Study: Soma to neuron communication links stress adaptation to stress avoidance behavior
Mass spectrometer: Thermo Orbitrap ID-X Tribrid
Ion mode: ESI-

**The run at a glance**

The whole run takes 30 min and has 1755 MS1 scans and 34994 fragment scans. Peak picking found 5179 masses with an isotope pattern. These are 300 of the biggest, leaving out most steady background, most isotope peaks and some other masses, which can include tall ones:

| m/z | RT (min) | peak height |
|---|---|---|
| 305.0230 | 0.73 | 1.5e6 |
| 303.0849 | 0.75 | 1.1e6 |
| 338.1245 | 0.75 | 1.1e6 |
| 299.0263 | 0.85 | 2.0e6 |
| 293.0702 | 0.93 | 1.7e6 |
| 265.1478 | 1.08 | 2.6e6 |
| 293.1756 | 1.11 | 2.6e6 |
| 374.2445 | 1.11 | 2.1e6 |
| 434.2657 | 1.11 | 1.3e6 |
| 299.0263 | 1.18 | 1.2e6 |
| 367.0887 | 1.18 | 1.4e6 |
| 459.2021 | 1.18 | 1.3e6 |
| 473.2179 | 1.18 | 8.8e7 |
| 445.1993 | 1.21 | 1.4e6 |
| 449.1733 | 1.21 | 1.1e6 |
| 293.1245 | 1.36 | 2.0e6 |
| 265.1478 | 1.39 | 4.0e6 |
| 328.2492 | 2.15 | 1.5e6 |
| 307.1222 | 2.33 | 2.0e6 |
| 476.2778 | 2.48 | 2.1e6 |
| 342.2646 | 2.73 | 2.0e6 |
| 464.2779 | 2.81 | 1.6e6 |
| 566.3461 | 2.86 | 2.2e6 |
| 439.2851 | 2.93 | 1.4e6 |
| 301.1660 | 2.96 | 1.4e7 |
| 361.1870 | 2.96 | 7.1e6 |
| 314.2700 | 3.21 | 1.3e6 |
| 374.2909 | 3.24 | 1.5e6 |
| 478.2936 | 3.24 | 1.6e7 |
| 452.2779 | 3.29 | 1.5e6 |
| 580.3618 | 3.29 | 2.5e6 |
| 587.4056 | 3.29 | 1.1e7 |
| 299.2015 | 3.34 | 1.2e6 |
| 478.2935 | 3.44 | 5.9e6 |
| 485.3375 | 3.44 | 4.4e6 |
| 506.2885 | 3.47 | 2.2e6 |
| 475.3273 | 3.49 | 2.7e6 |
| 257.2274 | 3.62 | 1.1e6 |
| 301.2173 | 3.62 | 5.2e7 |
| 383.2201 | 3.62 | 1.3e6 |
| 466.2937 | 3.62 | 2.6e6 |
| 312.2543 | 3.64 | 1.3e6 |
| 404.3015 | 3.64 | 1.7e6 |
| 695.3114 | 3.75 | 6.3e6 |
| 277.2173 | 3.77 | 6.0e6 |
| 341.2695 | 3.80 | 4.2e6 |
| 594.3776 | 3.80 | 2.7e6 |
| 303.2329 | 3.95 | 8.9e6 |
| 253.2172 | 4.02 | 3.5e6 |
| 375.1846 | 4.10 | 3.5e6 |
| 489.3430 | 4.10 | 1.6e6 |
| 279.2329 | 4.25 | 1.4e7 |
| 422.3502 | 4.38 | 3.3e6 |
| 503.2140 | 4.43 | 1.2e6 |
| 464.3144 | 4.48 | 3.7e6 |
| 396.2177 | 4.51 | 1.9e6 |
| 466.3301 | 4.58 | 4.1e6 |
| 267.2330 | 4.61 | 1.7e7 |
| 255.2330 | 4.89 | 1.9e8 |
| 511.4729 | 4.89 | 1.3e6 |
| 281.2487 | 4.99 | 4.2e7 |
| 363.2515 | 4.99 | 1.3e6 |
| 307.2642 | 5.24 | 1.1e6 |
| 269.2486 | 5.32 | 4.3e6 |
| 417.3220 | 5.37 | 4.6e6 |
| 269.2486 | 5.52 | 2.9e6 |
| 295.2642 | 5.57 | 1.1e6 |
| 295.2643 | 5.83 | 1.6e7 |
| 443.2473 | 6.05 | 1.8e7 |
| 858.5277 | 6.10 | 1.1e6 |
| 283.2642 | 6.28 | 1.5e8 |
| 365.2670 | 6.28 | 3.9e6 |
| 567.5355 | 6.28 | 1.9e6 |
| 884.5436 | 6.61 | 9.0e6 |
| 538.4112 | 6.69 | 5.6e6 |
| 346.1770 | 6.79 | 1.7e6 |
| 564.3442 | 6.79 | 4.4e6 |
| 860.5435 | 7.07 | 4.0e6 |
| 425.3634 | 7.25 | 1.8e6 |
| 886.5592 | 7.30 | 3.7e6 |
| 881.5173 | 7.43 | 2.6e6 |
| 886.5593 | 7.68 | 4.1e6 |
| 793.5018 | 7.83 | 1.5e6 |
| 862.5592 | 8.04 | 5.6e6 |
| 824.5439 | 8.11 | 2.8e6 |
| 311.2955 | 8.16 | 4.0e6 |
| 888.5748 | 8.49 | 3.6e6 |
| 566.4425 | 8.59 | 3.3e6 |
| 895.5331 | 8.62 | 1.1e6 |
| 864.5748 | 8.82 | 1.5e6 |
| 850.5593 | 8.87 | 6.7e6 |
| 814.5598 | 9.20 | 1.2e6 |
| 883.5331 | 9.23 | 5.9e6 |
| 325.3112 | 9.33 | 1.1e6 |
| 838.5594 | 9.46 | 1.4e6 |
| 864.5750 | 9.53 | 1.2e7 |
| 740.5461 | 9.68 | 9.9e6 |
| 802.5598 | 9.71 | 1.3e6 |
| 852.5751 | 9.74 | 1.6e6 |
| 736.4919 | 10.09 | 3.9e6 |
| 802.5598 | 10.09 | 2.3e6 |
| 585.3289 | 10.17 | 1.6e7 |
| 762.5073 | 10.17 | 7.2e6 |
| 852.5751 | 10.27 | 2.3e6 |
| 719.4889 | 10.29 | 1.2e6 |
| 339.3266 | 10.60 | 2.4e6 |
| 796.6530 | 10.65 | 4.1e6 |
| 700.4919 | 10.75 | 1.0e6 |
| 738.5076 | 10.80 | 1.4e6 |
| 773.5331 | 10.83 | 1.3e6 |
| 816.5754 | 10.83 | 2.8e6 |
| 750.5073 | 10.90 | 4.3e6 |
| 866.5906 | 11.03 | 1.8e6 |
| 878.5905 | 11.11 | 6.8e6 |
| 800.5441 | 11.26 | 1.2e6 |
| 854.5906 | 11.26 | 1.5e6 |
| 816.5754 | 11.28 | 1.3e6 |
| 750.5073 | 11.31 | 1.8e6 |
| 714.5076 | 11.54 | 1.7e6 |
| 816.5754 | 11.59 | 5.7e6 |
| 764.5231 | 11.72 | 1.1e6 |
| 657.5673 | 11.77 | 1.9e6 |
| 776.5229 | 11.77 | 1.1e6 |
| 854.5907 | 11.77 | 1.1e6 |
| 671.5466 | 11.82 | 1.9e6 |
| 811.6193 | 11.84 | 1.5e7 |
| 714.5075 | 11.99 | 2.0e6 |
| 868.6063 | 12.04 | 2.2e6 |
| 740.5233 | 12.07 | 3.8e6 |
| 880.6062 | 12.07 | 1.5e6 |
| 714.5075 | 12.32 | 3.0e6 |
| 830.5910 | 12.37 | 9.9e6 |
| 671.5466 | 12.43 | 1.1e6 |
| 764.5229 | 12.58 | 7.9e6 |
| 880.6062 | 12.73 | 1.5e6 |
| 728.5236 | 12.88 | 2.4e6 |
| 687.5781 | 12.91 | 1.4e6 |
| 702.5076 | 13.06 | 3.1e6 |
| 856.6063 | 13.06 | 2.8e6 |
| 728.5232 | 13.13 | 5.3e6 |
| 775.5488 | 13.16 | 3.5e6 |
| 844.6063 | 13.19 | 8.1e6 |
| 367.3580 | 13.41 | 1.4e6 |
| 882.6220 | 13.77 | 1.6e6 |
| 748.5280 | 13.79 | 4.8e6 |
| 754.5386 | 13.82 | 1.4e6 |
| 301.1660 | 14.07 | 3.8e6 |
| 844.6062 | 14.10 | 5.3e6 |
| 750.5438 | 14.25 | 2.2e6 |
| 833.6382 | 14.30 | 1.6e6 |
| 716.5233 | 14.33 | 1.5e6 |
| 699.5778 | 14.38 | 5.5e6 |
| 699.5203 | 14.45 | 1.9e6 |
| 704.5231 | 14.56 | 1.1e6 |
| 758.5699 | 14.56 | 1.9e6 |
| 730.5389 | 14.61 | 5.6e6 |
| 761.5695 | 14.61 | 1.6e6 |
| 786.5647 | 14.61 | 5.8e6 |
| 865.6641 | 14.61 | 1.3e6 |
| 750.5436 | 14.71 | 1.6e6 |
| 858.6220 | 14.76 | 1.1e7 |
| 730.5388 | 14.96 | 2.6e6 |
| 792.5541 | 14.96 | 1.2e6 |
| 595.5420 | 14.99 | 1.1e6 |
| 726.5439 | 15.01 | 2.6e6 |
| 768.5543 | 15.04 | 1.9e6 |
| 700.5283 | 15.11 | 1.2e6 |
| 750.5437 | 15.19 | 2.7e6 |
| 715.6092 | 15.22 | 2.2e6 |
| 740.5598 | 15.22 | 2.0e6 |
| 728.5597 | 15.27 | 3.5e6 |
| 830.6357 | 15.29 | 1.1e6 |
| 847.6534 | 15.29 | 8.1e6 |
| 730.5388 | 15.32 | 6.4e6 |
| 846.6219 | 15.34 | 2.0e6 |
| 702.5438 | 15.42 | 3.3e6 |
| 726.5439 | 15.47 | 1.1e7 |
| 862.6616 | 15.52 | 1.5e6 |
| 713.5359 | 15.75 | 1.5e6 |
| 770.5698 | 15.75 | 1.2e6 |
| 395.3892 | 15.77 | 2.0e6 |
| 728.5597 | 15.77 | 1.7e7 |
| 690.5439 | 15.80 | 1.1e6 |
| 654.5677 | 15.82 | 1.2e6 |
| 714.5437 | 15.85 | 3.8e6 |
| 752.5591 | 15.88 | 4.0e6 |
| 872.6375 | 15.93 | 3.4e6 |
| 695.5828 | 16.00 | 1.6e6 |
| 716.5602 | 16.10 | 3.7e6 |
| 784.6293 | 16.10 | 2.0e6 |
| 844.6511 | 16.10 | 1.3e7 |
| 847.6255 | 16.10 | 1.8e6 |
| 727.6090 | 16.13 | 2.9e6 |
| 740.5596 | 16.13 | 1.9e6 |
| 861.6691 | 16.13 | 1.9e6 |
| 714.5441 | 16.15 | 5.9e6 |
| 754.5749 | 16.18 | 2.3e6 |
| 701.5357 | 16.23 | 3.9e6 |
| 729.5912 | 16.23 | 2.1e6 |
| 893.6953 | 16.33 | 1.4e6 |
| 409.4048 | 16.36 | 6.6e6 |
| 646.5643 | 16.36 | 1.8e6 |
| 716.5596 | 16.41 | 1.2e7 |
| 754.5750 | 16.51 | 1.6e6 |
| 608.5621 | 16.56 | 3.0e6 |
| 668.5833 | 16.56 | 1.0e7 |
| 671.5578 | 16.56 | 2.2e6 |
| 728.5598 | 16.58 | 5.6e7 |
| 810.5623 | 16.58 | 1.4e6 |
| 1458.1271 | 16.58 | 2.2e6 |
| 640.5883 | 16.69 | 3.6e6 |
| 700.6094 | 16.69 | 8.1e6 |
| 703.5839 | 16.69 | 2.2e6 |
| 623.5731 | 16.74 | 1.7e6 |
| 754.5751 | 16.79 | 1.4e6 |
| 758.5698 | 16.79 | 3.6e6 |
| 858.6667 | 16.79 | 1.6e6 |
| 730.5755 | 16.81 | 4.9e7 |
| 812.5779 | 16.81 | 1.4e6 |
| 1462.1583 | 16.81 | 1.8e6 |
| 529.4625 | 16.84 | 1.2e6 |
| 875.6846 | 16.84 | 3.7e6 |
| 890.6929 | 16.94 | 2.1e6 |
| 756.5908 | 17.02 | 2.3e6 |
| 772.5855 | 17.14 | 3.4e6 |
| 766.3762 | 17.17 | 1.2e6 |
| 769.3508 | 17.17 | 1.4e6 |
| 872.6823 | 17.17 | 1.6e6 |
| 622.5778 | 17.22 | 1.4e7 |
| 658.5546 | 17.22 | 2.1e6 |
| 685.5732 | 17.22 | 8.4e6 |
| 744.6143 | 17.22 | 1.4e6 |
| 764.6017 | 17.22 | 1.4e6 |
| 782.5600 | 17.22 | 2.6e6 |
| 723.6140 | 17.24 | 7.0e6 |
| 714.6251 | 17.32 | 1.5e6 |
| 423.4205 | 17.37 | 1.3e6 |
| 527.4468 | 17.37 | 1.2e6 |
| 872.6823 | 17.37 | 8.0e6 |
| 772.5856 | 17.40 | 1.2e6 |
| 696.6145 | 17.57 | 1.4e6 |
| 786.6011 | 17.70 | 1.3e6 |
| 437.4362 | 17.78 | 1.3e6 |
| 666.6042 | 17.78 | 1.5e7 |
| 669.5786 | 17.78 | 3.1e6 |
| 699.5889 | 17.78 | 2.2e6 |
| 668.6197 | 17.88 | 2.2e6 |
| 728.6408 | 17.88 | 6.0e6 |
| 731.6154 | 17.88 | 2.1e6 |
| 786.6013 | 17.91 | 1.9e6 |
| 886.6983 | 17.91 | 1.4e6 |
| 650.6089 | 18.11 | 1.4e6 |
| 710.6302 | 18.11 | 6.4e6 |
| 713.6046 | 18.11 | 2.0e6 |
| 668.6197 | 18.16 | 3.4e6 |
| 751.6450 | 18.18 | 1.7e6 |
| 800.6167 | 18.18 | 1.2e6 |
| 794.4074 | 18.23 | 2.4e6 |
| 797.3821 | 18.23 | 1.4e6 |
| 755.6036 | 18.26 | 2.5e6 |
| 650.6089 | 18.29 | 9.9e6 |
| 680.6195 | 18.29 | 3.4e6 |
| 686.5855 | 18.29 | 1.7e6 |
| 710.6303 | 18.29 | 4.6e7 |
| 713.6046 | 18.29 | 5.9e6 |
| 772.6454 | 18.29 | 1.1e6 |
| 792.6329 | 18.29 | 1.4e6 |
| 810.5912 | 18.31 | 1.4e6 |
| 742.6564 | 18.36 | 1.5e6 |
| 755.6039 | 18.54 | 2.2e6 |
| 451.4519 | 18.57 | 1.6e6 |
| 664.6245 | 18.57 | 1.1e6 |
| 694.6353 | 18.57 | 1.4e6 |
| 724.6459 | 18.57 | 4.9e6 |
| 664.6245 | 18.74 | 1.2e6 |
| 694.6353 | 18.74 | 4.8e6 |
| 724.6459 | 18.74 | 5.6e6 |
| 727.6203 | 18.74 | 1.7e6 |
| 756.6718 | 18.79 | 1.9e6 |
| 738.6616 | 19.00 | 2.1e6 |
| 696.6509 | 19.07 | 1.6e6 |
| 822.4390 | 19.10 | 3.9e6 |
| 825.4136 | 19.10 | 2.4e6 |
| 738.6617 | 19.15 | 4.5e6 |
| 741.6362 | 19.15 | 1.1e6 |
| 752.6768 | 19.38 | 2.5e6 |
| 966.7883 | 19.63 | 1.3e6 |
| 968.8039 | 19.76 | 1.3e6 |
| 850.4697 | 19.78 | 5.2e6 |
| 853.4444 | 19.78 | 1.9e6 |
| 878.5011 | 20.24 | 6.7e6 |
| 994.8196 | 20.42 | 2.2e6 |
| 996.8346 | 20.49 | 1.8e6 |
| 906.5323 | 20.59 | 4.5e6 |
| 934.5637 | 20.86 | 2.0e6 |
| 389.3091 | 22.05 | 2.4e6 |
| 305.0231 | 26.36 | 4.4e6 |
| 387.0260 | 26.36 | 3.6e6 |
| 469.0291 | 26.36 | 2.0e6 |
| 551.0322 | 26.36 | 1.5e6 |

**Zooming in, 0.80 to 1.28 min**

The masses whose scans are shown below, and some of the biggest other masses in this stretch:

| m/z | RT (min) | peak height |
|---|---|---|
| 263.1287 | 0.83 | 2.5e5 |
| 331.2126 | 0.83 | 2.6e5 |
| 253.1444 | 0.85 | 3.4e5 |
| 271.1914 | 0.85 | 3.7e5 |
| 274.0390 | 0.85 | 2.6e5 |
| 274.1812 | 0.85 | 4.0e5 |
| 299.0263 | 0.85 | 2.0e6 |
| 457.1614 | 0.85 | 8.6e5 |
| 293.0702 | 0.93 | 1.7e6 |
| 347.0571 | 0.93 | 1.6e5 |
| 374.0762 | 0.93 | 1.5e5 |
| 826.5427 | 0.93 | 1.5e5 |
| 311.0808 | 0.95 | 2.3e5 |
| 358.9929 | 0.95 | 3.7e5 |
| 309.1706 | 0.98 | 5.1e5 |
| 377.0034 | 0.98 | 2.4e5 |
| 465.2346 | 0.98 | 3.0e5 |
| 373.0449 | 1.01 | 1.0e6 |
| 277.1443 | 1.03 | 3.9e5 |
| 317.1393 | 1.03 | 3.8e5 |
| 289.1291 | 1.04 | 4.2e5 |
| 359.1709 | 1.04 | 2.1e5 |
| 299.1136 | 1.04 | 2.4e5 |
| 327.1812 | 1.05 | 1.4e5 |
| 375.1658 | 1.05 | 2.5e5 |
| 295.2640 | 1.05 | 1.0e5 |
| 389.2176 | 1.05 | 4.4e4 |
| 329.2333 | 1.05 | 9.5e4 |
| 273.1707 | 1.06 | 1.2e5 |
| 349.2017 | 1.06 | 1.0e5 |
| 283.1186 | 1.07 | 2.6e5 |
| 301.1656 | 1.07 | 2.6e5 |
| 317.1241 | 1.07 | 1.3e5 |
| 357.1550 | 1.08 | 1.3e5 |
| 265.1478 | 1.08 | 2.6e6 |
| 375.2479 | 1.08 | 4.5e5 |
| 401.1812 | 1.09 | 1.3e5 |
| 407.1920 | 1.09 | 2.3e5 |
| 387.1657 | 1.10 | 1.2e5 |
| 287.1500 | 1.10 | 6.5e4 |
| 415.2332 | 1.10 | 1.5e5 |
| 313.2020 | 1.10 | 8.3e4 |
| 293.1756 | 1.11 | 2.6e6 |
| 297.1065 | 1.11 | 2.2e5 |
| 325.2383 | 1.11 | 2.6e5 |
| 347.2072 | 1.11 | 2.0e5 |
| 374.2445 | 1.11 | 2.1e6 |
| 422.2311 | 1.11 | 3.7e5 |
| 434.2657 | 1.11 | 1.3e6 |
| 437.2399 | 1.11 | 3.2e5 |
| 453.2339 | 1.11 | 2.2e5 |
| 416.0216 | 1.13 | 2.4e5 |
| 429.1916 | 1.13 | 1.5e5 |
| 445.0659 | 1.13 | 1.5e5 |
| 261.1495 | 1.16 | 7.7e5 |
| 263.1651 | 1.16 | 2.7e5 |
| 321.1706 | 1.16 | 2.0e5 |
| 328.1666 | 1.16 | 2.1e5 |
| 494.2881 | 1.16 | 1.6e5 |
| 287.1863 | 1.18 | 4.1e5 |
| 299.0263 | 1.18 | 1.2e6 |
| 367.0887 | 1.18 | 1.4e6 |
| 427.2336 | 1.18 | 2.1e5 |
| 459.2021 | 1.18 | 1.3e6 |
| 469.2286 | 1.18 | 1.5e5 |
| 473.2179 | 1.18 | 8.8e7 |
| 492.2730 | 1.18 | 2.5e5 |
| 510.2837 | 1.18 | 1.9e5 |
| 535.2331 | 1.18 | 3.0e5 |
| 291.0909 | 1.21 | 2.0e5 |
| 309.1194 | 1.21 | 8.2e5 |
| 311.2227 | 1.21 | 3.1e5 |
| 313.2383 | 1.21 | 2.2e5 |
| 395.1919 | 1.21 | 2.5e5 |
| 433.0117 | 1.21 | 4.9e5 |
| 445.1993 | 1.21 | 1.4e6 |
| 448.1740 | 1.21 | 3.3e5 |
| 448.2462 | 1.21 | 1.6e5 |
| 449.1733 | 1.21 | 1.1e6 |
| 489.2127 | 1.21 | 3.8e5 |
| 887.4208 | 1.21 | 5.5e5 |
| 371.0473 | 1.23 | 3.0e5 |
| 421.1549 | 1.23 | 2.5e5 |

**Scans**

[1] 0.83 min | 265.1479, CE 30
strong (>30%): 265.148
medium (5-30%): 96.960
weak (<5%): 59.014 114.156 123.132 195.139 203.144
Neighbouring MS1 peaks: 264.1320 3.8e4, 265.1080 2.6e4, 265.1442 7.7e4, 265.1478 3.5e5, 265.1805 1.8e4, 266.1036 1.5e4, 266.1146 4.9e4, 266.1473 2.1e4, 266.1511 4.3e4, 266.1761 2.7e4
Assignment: Tentatively Dodecyl sulfate, CCCCCCCCCCCCOS(=O)(=O)O or a related isomer (C12H26O4S, [M-H]-). (p = 0.55).
Peak formulas, by exact mass:
  265.148: C12H25O4S- (precursor)
  195.139: C12H19O2-
  96.960: HO4S-
  59.014: C2H3O2-

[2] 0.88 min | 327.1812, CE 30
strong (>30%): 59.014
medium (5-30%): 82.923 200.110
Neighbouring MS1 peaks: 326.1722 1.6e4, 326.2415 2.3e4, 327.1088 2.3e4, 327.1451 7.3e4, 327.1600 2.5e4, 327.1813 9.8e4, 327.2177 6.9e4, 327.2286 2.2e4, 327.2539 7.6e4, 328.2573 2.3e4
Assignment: Composition C17H27O6-; not identified further. (p = 0.93).
Peak formulas, by exact mass:
  59.014: C2H3O2-

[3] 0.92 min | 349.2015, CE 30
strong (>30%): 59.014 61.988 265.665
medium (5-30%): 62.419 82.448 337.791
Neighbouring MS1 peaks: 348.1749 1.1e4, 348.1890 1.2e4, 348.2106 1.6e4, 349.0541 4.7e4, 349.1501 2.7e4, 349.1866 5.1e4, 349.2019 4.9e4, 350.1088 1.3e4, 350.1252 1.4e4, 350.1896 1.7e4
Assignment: Composition C20H29O5-; not identified further. Much of the strong signal is not assigned to this ion. The spectrum may be mixed.

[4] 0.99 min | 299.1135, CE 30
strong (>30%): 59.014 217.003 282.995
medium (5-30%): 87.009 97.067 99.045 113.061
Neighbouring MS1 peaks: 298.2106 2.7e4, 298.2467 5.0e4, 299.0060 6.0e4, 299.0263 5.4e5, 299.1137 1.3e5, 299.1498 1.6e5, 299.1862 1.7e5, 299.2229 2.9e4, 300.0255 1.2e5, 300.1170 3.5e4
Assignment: Tentative composition C14H19O7-. This ion alone may not settle the call. The spectrum may be mixed.

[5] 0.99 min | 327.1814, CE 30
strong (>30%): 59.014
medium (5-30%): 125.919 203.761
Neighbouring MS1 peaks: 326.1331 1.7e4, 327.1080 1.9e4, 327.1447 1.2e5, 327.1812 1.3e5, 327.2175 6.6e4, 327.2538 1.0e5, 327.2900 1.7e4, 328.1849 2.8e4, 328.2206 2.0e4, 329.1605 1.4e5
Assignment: Tentative composition C17H27O6-. (p = 0.54) The spectrum may be mixed.
Peak formulas, by exact mass:
  59.014: C2H3O2-

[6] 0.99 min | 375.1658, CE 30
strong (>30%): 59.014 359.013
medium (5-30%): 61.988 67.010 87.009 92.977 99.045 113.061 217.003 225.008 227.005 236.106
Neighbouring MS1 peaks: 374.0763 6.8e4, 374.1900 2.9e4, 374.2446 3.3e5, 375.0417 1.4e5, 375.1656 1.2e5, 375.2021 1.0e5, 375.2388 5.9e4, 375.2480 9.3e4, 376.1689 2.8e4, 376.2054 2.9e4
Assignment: Tentative composition C17H27O9-. A better scan would help confirm this. The spectrum may be mixed.

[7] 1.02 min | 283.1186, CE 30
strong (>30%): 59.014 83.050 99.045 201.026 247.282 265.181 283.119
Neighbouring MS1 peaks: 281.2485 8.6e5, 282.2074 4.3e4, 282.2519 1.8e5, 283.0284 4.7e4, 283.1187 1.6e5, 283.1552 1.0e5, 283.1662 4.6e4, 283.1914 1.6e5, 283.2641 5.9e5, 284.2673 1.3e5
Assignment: Tentative composition C14H19O6-. A better scan would help confirm this. The spectrum may be mixed.

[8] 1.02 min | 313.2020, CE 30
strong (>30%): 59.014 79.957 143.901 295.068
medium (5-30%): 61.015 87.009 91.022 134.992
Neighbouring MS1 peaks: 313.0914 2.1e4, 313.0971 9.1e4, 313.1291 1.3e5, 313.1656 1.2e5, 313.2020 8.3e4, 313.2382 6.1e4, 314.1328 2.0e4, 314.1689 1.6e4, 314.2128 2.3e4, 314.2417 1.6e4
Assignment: Tentative composition C17H29O5-. A better scan would help confirm this. Much of the strong signal is not assigned to this ion. The spectrum may be mixed.

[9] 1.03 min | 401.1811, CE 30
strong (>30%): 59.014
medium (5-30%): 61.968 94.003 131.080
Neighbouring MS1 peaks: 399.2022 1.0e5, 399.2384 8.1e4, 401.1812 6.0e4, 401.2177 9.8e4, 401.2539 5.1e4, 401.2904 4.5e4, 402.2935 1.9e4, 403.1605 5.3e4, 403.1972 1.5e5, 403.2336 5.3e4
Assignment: Composition C19H29O9-; not identified further. A better scan would help confirm this. (p = 0.95) The spectrum may be mixed.
Peak formulas, by exact mass:
  59.014: C2H3O2-

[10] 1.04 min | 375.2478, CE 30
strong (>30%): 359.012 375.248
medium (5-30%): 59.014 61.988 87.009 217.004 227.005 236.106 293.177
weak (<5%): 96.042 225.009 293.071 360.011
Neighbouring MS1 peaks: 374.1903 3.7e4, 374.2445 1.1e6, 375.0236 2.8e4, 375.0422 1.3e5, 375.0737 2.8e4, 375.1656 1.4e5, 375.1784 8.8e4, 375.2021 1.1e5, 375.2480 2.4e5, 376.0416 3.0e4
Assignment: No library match. Formula: undetermined. The spectrum may be mixed.

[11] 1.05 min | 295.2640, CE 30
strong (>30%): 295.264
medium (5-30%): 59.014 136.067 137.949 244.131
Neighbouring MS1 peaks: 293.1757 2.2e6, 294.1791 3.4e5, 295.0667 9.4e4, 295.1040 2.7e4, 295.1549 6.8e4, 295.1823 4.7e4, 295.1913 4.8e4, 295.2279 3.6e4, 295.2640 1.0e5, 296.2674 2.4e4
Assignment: Tentative composition C19H35O2-. A better scan would help confirm this. The spectrum may be mixed.

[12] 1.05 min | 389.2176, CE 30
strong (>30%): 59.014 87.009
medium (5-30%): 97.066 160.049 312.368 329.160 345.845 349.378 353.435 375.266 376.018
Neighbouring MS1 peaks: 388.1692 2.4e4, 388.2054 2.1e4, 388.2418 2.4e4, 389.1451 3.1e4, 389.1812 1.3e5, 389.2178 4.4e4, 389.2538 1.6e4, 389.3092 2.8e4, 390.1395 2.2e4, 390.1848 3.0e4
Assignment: Tentative composition C19H33O8-. A better scan would help confirm this. (p = 0.88) The spectrum may be mixed.
Peak formulas, by exact mass:
  329.160: C16H25O7- loss of C3H8O
  97.066: C6H9O-
  87.009: C3H3O3-
  59.014: C2H3O2-

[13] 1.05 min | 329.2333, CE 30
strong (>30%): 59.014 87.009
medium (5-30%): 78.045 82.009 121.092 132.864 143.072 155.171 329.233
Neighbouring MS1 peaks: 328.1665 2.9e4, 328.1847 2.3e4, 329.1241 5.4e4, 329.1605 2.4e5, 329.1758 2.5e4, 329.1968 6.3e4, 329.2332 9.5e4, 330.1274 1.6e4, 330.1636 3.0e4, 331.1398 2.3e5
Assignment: Composition C18H33O5-; not identified further. A better scan would help confirm this. (p = 0.97) The spectrum may be mixed.
Peak formulas, by exact mass:
  329.233: C18H33O5- (precursor)
  143.072: C7H11O3-
  87.009: C3H3O3-
  59.014: C2H3O2-

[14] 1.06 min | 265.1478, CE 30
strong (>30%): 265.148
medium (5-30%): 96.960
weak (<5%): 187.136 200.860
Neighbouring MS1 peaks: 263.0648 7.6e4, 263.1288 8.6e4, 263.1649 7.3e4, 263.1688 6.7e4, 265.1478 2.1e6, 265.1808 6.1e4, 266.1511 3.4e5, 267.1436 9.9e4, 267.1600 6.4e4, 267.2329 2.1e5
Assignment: Likely formula C12H26O4S ([M-H]-, ion C12H25O4S-). (p = 0.89). Class: Organic sulfuric acids and derivatives.
Ranked candidates for C12H26O4S [M-H]-:
  Dodecyl sulfate, CCCCCCCCCCCCOS(=O)(=O)O (26%)
  dodecan-5-yl hydrogen sulfate, CCCCCCCC(CCCC)OS(=O)(=O)O (3%)
  something else (71%)
Peak formulas, by exact mass:
  265.148: C12H25O4S- (precursor)
  96.960: HO4S-

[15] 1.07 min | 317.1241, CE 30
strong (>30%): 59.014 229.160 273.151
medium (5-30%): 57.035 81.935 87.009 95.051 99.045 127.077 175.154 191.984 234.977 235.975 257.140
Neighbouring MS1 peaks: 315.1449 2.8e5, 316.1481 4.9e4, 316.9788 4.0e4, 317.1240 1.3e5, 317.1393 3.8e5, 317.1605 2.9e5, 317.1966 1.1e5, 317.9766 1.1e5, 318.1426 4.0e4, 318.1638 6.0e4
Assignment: Tentative composition C14H21O8-. A better scan would help confirm this. Much of the strong signal is not assigned to this ion. The spectrum may be mixed.

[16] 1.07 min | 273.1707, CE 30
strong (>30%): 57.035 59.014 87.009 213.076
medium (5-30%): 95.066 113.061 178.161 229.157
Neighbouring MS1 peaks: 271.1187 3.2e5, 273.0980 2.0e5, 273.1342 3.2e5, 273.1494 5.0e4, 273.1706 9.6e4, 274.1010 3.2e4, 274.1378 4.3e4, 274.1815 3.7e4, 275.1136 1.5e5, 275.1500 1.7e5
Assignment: Likely formula C13H24O3 ([M+HCOO]-, ion C14H25O5-). (p = 0.76) The spectrum may be mixed.
Peak formulas, by exact mass:
  113.061: C6H9O2-
  87.009: C3H3O3-
  59.014: C2H3O2-
  57.035: C3H5O-

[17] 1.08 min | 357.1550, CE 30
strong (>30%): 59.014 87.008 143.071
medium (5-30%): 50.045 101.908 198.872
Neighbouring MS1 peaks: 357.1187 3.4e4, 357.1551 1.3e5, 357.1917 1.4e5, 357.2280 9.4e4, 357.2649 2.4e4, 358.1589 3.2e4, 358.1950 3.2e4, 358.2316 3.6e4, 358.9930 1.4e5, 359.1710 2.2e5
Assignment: Composition C17H25O8-; not identified further. (p = 0.96).
Peak formulas, by exact mass:
  143.071: C7H11O3-
  87.008: C3H3O3-
  59.014: C2H3O2-

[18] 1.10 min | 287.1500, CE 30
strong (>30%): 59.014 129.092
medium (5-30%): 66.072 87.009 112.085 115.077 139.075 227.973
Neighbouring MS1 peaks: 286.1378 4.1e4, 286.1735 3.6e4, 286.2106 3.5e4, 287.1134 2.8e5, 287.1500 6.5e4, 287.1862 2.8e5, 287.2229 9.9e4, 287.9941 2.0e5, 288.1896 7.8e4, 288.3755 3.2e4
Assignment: Composition C14H23O6-; not identified further. (p = 0.98).
Peak formulas, by exact mass:
  129.092: C7H13O2-
  115.077: C6H11O2-
  87.009: C3H3O3-
  59.014: C2H3O2-

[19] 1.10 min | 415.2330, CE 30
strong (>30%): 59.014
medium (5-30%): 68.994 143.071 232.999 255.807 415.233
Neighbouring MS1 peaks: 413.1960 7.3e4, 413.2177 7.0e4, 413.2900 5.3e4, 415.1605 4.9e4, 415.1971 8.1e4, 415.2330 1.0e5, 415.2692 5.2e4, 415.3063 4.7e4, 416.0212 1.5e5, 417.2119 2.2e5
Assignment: Tentative composition C21H35O8-. (p = 0.76) The spectrum may be mixed.
Peak formulas, by exact mass:
  415.233: C21H35O8- (precursor)
  143.071: C7H11O3-
  59.014: C2H3O2-

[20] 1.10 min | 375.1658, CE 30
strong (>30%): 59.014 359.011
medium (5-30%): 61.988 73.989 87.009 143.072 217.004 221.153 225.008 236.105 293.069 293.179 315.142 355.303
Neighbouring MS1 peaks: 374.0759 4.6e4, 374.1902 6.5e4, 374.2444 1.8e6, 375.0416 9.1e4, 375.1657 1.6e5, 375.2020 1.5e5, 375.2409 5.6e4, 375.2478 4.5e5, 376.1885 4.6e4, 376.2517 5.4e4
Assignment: Tentative composition C17H27O9-. A better scan would help confirm this. The spectrum may be mixed.

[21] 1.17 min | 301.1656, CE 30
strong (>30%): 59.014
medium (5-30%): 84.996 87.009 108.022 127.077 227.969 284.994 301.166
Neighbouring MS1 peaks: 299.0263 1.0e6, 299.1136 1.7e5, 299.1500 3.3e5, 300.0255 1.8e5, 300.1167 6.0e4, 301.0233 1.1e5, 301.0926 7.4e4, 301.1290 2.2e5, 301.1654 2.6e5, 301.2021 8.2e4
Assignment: Composition C15H25O6-; not identified further. (p = 0.99).
Peak formulas, by exact mass:
  301.166: C15H25O6- (precursor)
  127.077: C7H11O2-
  108.022: C6H4O2-•
  87.009: C3H3O3-
  59.014: C2H3O2-

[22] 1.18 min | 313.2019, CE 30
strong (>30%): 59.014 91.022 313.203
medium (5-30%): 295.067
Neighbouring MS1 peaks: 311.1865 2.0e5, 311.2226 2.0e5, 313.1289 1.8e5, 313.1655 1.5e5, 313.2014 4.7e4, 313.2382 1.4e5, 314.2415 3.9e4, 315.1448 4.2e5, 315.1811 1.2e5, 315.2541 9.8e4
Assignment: Tentative composition C17H29O5-. (p = 0.57) The spectrum may be mixed.
Peak formulas, by exact mass:
  313.203: C17H29O5- (precursor)
  59.014: C2H3O2-

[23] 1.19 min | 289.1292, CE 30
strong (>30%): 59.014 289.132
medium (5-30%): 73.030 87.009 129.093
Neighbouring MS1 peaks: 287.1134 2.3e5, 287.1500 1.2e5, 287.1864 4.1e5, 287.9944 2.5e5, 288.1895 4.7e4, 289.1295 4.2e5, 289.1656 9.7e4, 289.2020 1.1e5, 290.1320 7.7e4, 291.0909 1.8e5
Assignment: Composition C13H21O7-; not identified further. (p = 0.93).
Peak formulas, by exact mass:
  289.132: C13H21O7- (precursor)
  129.093: C7H13O2-
  87.009: C3H3O3-
  73.030: C3H5O2-
  59.014: C2H3O2-

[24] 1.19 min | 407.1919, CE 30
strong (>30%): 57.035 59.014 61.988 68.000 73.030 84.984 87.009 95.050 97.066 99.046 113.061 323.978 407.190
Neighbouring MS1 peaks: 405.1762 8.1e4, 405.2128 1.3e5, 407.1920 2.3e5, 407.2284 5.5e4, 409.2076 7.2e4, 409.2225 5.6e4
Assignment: Tentative composition C18H31O10-. (p = 0.53).
Peak formulas, by exact mass:
  407.190: C18H31O10- (precursor)
  113.061: C6H9O2-
  99.046: C5H7O2-
  97.066: C6H9O-
  95.050: C6H7O-
  87.009: C3H3O3-
  73.030: C3H5O2-
  59.014: C2H3O2-
  57.035: C3H5O-

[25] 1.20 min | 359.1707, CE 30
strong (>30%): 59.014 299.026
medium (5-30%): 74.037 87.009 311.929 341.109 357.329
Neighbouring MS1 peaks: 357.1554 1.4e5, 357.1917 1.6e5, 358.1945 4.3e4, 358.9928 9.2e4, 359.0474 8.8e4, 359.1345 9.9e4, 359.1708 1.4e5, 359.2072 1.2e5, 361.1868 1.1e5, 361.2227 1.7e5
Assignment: Tentative composition C17H27O8-. A better scan would help confirm this. (p = 0.88) The spectrum may be mixed.
Peak formulas, by exact mass:
  87.009: C3H3O3-
  59.014: C2H3O2-

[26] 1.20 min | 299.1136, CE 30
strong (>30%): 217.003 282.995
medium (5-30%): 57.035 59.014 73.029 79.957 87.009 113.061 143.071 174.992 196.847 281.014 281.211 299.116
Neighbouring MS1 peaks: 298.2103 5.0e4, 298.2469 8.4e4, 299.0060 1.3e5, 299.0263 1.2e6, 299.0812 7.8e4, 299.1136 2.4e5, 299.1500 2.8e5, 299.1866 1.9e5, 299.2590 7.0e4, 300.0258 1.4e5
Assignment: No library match. Formula: undetermined. The spectrum may be mixed.

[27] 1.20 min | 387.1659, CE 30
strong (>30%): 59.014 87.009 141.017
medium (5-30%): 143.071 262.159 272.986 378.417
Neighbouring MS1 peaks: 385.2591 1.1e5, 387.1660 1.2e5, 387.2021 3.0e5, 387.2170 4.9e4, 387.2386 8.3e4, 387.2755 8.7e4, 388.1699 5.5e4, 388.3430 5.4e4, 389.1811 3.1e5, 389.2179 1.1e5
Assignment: Tentative composition C18H27O9-. (p = 0.57) The spectrum may be mixed.
Peak formulas, by exact mass:
  143.071: C7H11O3-
  87.009: C3H3O3-
  59.014: C2H3O2-

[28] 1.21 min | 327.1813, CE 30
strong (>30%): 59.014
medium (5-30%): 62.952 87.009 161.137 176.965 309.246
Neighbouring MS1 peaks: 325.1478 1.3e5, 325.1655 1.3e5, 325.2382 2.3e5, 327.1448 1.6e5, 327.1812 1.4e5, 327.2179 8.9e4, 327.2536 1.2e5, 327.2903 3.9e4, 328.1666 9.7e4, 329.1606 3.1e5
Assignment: Tentative composition C17H27O6-. A better scan would help confirm this. (p = 0.83) The spectrum may be mixed.
Peak formulas, by exact mass:
  87.009: C3H3O3-
  59.014: C2H3O2-

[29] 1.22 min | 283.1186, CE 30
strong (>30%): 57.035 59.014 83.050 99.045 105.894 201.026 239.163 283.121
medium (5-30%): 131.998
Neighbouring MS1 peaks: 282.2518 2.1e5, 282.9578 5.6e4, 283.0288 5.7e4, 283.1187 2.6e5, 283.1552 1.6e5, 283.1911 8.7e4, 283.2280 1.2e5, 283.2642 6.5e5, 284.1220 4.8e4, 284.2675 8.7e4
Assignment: Tentative composition C14H19O6-. (p = 0.55) The spectrum may be mixed.
Peak formulas, by exact mass:
  283.121: C14H19O6- (precursor)
  99.045: C5H7O2-
  83.050: C5H7O-
  59.014: C2H3O2-
  57.035: C3H5O-

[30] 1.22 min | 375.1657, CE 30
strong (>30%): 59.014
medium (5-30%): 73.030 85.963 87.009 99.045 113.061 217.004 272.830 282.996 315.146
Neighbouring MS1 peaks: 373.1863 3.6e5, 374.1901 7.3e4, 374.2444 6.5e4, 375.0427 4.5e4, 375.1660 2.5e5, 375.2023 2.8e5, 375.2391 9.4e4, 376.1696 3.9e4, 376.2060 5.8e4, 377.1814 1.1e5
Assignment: Tentative composition C17H27O9-. (p = 0.62) The spectrum may be mixed.
Peak formulas, by exact mass:
  315.146: C15H23O7- loss of C2H4O2
  113.061: C6H9O2-
  99.045: C5H7O2-
  87.009: C3H3O3-
  73.030: C3H5O2-
  59.014: C2H3O2-

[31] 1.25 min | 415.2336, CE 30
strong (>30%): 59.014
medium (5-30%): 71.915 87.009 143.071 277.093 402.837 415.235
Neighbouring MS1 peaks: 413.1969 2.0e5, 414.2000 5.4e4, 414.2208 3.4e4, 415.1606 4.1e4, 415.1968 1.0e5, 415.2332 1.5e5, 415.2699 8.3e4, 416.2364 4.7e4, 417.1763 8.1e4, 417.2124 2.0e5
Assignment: Composition C21H35O8-; not identified further. (p = 0.98).
Peak formulas, by exact mass:
  415.235: C21H35O8- (precursor)
  277.093: C11H17O8-
  143.071: C7H11O3-
  87.009: C3H3O3-
  59.014: C2H3O2-

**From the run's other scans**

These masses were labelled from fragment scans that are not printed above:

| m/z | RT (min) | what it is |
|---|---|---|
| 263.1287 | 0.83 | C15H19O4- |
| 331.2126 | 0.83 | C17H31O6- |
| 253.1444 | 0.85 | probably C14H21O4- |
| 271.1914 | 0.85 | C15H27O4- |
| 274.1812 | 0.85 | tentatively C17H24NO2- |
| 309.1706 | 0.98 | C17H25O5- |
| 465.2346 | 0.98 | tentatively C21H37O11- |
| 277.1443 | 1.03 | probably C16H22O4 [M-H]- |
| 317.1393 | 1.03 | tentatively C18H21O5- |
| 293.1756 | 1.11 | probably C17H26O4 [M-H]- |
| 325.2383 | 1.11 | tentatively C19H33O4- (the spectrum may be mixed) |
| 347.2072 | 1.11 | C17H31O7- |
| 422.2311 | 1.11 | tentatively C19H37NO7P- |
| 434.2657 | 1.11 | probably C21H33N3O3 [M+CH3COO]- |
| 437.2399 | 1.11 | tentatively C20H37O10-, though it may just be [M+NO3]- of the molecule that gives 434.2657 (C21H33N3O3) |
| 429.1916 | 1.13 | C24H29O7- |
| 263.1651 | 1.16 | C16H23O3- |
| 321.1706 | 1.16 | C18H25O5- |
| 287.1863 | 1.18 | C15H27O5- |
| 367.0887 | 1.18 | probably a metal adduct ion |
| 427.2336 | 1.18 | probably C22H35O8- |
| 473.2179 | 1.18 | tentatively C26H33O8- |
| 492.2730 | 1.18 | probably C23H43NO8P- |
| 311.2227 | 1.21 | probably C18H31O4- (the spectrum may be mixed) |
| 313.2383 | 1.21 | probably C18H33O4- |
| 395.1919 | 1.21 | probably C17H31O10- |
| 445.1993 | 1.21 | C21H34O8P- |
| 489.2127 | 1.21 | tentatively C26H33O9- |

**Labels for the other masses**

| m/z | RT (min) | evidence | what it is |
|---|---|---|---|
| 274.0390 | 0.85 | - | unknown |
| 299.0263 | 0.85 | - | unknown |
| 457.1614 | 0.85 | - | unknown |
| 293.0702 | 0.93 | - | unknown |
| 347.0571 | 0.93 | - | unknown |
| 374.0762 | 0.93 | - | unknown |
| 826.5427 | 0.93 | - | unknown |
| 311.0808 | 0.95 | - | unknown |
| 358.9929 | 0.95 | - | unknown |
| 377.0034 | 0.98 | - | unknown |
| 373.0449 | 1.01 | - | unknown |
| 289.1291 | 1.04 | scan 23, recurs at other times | C13H21O7- (perhaps background, or a peak's tail) |
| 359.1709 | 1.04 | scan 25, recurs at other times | tentatively C17H27O8- (the spectrum may be mixed) (perhaps background, or a peak's tail) |
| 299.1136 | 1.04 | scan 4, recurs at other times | tentatively C14H19O7- (the spectrum may be mixed) (perhaps background, or a peak's tail) |
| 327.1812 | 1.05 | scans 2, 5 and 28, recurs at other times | C17H27O6- (perhaps background, or a peak's tail) |
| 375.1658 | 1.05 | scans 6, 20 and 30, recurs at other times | tentatively C17H27O9- (the spectrum may be mixed) (perhaps background, or a peak's tail) |
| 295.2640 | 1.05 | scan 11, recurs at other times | tentatively C19H35O2- (the spectrum may be mixed) (perhaps background, or a peak's tail) |
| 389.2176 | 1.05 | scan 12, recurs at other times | tentatively C19H33O8- (the spectrum may be mixed) (perhaps background, or a peak's tail) |
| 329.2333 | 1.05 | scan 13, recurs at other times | probably C18H33O5- (the spectrum may be mixed) (perhaps background, or a peak's tail) |
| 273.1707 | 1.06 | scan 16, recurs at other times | probably C13H24O3 [M+HCOO]- (the spectrum may be mixed) (perhaps background, or a peak's tail) |
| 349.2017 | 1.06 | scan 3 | probably C20H29O5- (the spectrum may be mixed) |
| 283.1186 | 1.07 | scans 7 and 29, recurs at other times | tentatively C14H19O6- (the spectrum may be mixed) (perhaps background, or a peak's tail) |
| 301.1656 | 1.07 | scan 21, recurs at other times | C15H25O6- (perhaps background, or a peak's tail) |
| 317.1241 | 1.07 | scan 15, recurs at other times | tentatively C14H21O8- (the spectrum may be mixed) (perhaps background, or a peak's tail) |
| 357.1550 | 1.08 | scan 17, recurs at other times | C17H25O8- (perhaps background, or a peak's tail) |
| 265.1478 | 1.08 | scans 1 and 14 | tentatively Dodecyl sulfate or an isomer, C12H26O4S [M-H]-, usually a lab contaminant |
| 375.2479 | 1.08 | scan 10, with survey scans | probably an isotope peak of 374.2445 |
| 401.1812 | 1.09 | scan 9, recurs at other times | probably C19H29O9- (the spectrum may be mixed) (perhaps background, or a peak's tail) |
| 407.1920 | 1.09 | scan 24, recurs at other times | tentatively C18H31O10- (perhaps background, or a peak's tail) |
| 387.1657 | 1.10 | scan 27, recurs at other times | tentatively C18H27O9- (the spectrum may be mixed) (perhaps background, or a peak's tail) |
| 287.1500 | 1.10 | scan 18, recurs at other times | C14H23O6- (perhaps background, or a peak's tail) |
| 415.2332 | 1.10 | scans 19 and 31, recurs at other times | tentatively C21H35O8- (the spectrum may be mixed) (perhaps background, or a peak's tail) |
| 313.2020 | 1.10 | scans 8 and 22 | tentatively C17H29O5- (the spectrum may be mixed) |
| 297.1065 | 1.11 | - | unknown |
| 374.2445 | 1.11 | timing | probably [M-H]- of the molecule that gives 434.2657 (C21H33N3O3) |
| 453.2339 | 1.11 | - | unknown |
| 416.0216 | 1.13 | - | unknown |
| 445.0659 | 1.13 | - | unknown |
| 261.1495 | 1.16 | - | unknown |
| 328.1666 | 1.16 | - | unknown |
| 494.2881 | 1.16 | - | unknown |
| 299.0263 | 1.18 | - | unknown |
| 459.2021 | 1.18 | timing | probably [M+HCOO]- of the molecule that gives 473.2179 (tentatively C24H30O6) |
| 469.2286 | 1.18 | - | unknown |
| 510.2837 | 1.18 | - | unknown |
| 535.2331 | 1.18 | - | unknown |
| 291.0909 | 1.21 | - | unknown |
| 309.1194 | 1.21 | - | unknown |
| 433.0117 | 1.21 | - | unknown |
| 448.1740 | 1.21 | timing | probably [M+NO3]- of the molecule that gives 445.1993 (C19H31O6P) |
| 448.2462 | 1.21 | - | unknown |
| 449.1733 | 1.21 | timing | probably [M+Cl]- of the molecule that gives 473.2179 (tentatively C24H30O6) |
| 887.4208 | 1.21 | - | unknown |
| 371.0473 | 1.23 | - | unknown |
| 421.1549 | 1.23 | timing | probably [M+Cl]- of the molecule that gives 445.1993 (C19H31O6P) |

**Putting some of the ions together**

- At 1.11 min, 2 masses probably come from one molecule, C21H33N3O3: 434.2657 [M+CH3COO]- and 374.2445 [M-H]-.
- At 1.18 min, 3 masses probably come from one molecule, C24H30O6: 473.2179 [M+CH3COO]-, 459.2021 [M+HCOO]- and 449.1733 [M+Cl]-.
- At 1.21 min, 3 masses probably come from one molecule, C19H31O6P: 445.1993 [M+CH3COO]-, 421.1549 [M+Cl]- and 448.1740 [M+NO3]-.